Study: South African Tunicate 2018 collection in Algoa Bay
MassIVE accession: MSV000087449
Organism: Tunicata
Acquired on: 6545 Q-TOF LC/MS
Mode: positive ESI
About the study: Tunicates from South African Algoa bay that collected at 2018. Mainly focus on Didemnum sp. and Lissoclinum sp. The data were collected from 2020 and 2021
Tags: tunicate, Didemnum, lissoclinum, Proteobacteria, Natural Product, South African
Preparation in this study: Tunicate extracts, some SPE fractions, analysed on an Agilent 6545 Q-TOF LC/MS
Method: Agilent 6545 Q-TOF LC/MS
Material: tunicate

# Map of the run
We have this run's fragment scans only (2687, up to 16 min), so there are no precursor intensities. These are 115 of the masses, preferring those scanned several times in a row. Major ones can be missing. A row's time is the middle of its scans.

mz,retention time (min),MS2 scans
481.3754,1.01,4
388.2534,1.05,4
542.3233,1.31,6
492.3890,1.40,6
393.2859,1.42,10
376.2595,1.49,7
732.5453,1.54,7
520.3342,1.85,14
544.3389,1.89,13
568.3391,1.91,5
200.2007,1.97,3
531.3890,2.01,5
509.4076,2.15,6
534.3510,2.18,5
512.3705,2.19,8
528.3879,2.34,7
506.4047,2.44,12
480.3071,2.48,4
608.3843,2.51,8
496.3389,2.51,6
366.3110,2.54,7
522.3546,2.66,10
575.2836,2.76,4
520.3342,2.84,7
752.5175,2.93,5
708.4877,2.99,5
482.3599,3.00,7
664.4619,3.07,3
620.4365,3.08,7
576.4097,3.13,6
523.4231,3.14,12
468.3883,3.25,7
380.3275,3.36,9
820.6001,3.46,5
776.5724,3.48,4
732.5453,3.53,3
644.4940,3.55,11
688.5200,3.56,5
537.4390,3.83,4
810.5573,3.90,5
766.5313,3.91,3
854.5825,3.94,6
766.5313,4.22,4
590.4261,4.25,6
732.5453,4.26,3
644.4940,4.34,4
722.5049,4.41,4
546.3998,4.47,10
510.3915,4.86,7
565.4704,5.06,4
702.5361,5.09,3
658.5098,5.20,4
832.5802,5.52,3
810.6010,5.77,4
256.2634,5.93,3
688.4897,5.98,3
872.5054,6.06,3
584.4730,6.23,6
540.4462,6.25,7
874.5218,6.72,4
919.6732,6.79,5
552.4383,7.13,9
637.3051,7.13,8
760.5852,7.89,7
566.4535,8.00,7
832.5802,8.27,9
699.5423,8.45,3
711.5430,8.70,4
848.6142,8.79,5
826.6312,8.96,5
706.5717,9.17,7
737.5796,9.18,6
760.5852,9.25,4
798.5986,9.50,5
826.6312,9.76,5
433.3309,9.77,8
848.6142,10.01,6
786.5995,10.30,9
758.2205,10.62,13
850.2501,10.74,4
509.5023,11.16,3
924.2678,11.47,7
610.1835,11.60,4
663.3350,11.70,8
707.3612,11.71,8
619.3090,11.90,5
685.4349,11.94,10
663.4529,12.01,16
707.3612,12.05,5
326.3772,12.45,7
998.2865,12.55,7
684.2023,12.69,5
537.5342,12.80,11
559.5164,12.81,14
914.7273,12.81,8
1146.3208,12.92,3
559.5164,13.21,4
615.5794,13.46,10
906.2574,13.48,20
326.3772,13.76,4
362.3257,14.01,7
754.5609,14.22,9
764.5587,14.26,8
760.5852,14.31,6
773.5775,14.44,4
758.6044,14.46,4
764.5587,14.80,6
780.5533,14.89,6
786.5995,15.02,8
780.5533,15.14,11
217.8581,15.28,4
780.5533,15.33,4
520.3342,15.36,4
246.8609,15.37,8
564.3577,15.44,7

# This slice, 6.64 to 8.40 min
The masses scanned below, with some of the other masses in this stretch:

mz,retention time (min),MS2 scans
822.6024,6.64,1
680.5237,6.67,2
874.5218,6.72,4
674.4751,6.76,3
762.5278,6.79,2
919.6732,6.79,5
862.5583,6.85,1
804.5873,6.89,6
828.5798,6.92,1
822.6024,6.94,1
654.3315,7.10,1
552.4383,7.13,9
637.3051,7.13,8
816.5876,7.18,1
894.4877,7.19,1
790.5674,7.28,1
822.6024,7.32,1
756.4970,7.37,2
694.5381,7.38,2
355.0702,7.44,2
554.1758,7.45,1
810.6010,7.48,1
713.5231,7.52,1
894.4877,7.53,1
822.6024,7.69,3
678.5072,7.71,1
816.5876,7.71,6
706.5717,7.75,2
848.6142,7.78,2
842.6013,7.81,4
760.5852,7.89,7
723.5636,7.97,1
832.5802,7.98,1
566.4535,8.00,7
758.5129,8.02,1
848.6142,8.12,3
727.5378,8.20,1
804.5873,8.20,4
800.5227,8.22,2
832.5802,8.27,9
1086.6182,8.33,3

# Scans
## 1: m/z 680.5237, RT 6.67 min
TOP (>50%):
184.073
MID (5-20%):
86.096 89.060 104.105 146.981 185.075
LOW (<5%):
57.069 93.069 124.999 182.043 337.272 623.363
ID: Best ion formula, uncertain: C36H75NO8P+.
Annotated peaks:
57.069 C4H9+
86.096 C5H12N+

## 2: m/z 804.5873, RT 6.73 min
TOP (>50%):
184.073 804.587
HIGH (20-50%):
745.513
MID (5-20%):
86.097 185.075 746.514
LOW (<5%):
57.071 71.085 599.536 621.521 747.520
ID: Best ion formula, uncertain: C45H84NNaO7P+.
Annotated peaks:
71.085 C5H11+
86.097 C5H12N+
745.513 C42H75NaO7P+ loss of C3H9N
804.587 C45H84NNaO7P+ precursor

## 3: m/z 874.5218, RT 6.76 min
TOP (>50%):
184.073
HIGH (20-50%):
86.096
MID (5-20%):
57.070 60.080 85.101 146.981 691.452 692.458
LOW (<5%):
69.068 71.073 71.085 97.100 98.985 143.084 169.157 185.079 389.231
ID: Best ion formula, uncertain: C46H78NNaO11P+.
Annotated peaks:
57.070 C4H9+
60.080 C3H10N+
85.101 C6H13+
86.096 C5H12N+
97.100 C7H13+
146.981 C2H5NaO4P+

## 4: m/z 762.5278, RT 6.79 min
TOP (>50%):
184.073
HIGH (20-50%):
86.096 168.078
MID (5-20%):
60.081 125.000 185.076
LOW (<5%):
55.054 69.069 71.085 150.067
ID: Probably PS 34:1, C40H76NO10P, as [M+H]+.
Annotated peaks:
60.081 C3H10N+
86.096 C5H12N+
125.000 C2H6O4P+
168.078 C5H15NO3P+

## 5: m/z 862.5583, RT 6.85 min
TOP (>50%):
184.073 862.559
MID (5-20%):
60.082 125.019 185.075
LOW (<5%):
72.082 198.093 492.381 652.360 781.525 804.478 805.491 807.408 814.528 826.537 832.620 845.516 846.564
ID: Best ion formula, uncertain: C48H81NO10P+.

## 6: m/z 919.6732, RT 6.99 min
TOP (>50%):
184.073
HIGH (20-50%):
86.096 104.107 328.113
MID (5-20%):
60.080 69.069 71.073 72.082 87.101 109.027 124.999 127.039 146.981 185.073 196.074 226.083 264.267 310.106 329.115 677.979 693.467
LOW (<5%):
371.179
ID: Best ion formula, uncertain: C49H96N2O11P+. This ion alone may not settle the call.
Annotated peaks:
60.080 C3H10N+
69.069 C5H9+
86.096 C5H12N+
104.107 C5H14NO+
124.999 C4HN2O3+
127.039 C6H7O3+
196.074 C6H15NO4P+
226.083 C7H17NO5P+
693.467 C36H70O10P+

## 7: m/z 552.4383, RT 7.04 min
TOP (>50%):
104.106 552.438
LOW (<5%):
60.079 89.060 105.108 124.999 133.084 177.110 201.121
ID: A weak lead: LPC O-21:0, C29H62NO6P, [M+H]+. This scan alone may not settle the call.
Annotated peaks:
104.106 C5H14NO+
552.438 C29H63NO6P+ precursor

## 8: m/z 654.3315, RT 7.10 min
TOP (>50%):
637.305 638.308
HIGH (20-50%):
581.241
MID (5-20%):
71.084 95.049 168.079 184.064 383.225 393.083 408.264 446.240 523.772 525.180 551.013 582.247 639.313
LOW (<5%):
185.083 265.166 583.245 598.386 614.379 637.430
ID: Likely formula C33H50O8P2 ([M+NH4]+, ion C33H54NO8P2+). This scan alone may not settle the call.
Structure candidates for C33H50O8P2 [M+NH4]+, most likely first:
CC(C)(C)c1ccc(OP2(=O)OCC3(CO2)COP(=O)(Oc2ccc(C(C)(C)C)cc2C(C)(C)C)OC3)c(C(C)(C)C)c1: 29%
not listed: 71%
Annotated peaks:
95.049 C6H7O+
168.079 C5H15NO3P+
408.264 C23H39NO3P+
525.180 C25H35O8P2+
581.241 C29H43O8P2+ loss of C4H11N
582.247 C29H44O8P2+•
637.305 C33H51O8P2+ loss of NH3

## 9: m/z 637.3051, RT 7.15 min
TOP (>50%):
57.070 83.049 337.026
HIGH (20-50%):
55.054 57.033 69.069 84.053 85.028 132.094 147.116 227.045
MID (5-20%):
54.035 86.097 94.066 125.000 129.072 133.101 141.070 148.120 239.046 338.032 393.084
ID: Appears at about the same time as scan 8, and the two masses fit one molecule, C33H50O8P2, as [M+NH4]+ there and [M+H]+ here. From this scan alone: Tentatively Neomycin, NCC1OC(OC2C(CO)OC(OC3C(O)C(N)CC(N)C3OC3OC(CN)C(O)C(O)C3N)C2O)C(N)C(O)C1O or a related isomer (C23H46N6O13, [M+Na]+). This scan alone may not settle the call.
Structure candidates for C23H46N6O13 [M+Na]+, most likely first:
Neomycin, NCC1OC(OC2C(CO)OC(OC3C(O)C(N)CC(N)C3OC3OC(CN)C(O)C(O)C3N)C2O)C(N)C(O)C1O: 34%
not listed: 66%
Annotated peaks:
54.035 C3H4N+
55.054 C4H7+
57.033 C3H5O+
57.070 C4H9+
69.069 C5H9+
83.049 C5H7O+
85.028 C4H5O2+
132.094 C10H12+•
133.101 C10H13+
141.070 C11H9+
147.116 C11H15+
227.045 C12H7N2O3+

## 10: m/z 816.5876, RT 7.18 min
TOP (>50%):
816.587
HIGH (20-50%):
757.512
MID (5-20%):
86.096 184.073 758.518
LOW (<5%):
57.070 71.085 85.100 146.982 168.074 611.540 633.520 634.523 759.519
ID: Best ion formula, uncertain: C46H84NNaO7P+.
Annotated peaks:
57.070 C4H9+
71.085 C5H11+
85.100 C6H13+
86.096 C5H12N+
146.982 C2H5NaO4P+
757.512 C43H75NaO7P+ loss of C3H9N
816.587 C46H84NNaO7P+ precursor

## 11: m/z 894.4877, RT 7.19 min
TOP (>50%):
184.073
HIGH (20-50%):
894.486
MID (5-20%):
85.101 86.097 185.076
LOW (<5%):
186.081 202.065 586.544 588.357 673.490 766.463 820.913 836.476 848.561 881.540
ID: By mass alone: 86.097 C5H12N+, 85.101 C6H13+.

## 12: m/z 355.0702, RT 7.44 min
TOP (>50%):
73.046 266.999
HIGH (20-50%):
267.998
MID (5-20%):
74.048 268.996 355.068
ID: Likely siloxane background ion.

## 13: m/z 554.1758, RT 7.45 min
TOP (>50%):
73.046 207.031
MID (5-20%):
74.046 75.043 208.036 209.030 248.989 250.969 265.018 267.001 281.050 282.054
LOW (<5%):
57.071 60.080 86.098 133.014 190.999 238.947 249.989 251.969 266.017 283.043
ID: Likely siloxane background ion.

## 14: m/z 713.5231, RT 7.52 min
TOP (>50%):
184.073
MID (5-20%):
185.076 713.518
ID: A weak lead: SM 34:4;O3, C39H73N2O7P, [M+H]+.

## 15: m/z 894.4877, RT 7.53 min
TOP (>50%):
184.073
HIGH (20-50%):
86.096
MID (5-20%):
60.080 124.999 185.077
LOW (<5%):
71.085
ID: By mass alone: 86.096 C5H12N+, 60.080 C3H10N+.

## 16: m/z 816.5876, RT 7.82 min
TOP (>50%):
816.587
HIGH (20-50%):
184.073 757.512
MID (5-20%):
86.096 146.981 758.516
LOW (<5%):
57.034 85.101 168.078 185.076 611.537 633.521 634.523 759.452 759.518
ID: Best ion formula, uncertain: C46H84NNaO7P+. Class: Glycerophospholipids.
Annotated peaks:
85.101 C6H13+
86.096 C5H12N+
146.981 C2H5NaO4P+
757.512 C43H75NaO7P+ loss of C3H9N
816.587 C46H84NNaO7P+ precursor

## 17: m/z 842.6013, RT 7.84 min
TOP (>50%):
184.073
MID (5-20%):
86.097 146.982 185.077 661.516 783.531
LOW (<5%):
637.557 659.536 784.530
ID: Best ion formula, uncertain: C48H86NNaO7P+.
Annotated peaks:
86.097 C5H12N+
146.982 C2H5NaO4P+
783.531 C45H77NaO7P+ loss of C3H9N

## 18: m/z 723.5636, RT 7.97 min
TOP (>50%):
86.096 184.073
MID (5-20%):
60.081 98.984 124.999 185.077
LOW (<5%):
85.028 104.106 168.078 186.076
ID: Candidate ion formulas, none certain: C38H80N2O8P+, score 0.39. By mass alone: 86.096 C5H12N+, 60.081 C3H10N+.

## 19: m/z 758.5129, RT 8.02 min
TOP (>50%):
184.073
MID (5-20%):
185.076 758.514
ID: Probably PC 36:7, C44H74NO8P, as [M+H-H2O]+.

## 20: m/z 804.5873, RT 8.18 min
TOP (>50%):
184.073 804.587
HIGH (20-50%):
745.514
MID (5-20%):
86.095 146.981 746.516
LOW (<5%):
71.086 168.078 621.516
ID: Best ion formula, uncertain: C45H84NNaO7P+. Class: Glycerophospholipids.
Annotated peaks:
71.086 C5H11+
86.095 C5H12N+
146.981 C2H5NaO4P+
745.514 C42H75NaO7P+ loss of C3H9N
804.587 C45H84NNaO7P+ precursor

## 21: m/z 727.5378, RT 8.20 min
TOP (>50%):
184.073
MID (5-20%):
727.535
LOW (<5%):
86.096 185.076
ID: Best ion formula, uncertain: C40H76N2O7P+. This ion alone may not settle the call.
Annotated peaks:
86.096 C5H12N+
727.535 C40H76N2O7P+ precursor

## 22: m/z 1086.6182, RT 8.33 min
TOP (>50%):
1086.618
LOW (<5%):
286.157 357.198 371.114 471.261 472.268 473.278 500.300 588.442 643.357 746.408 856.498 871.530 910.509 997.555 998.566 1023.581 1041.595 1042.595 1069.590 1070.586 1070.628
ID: Tentatively CCC1NC(=O)C(C)OC(=O)C(C(C)C)NC(=O)C(C(C)C)OC(=O)C(C(C)C)NC(=O)C(C)OC(=O)C(C(C)C)NC(=O)C(C(C)C)OC(=O)C(C(C)C)NC(=O)C(C)OC(=O)C(C)NC(=O)C(C(C)C)OC1=O or a related isomer (C51H84N6O18, [M+NH4]+). Class: Peptidomimetics. This scan alone may not settle the call.
Annotated peaks:
286.157 C21H20N+
357.198 C12H29N4O8+
997.555 C49H81N4O17+ loss of C2H7N3O
998.566 C47H80N7O16+ loss of C4H8O2
1023.581 C50H83N6O16+ loss of CH5NO2
1041.595 C50H85N6O17+ loss of CH3NO
1042.595 C49H84N7O17+ loss of C2H4O
1069.590 C51H85N6O18+ loss of NH3
1070.586 C50H84N7O18+ loss of CH4
1086.618 C51H88N7O18+ precursor

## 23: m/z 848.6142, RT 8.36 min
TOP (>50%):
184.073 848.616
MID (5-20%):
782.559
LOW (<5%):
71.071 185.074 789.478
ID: Best ion formula, uncertain: C49H87NO8P+. Class: Glycerophospholipids.

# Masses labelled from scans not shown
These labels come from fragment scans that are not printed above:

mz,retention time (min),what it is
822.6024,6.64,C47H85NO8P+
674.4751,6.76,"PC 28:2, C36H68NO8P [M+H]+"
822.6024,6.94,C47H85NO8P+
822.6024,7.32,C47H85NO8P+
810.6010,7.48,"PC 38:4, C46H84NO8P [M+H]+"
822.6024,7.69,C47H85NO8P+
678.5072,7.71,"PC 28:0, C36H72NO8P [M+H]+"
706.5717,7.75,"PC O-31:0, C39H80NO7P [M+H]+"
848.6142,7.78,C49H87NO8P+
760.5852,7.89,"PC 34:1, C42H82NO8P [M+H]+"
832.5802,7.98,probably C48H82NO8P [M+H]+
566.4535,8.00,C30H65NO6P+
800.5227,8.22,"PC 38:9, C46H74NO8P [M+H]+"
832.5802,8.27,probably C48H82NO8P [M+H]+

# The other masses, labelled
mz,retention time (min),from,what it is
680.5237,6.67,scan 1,tentatively C36H75NO8P+
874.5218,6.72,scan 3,tentatively C46H78NNaO11P+
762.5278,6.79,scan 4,"likely PS 34:1, C40H76NO10P [M+H]+"
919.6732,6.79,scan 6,tentatively C49H96N2O11P+
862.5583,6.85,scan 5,tentatively C48H81NO10P+
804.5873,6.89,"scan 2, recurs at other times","tentatively C45H84NNaO7P+ (perhaps background, or a peak's tail)"
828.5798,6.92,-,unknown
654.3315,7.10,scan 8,probably C33H50O8P2 [M+NH4]+
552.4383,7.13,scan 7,"tentatively LPC O-21:0, C29H62NO6P [M+H]+"
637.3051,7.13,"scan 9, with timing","tentatively Neomycin or an isomer, C23H46N6O13 [M+Na]+, though it may just be [M+H]+ of the molecule that gives 654.3315 (C33H50O8P2)"
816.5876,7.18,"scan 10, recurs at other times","tentatively C46H84NNaO7P+ (perhaps background, or a peak's tail)"
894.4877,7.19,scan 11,unknown
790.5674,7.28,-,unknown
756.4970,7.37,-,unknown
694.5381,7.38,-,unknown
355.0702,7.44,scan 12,probably a siloxane background ion
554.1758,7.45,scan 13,probably a siloxane background ion
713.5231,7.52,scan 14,"tentatively SM 34:4;O3, C39H73N2O7P [M+H]+"
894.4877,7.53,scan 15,unknown
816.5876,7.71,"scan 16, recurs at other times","tentatively C46H84NNaO7P+ (perhaps background, or a peak's tail)"
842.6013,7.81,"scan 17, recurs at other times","tentatively C48H86NNaO7P+ (perhaps background, or a peak's tail)"
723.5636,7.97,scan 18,unknown
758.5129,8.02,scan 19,"likely PC 36:7, C44H74NO8P [M+H-H2O]+"
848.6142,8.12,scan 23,tentatively C49H87NO8P+
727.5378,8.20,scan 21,tentatively C40H76N2O7P+
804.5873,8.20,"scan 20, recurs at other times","tentatively C45H84NNaO7P+ (perhaps background, or a peak's tail)"
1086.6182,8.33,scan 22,"tentatively CCC1NC(=O)C(C)OC(=O)C(C(C)C)NC(=O)C(C(C)C)OC(=O)C(C(C)C)NC(=O)C(C)OC(=O)C(C(C)C)NC(=O)C(C(C)C)OC(=O)C(C(C)C)NC(=O)C(C)OC(=O)C(C)NC(=O)C(C(C)C)OC1=O or an isomer, C51H84N6O18 [M+NH4]+"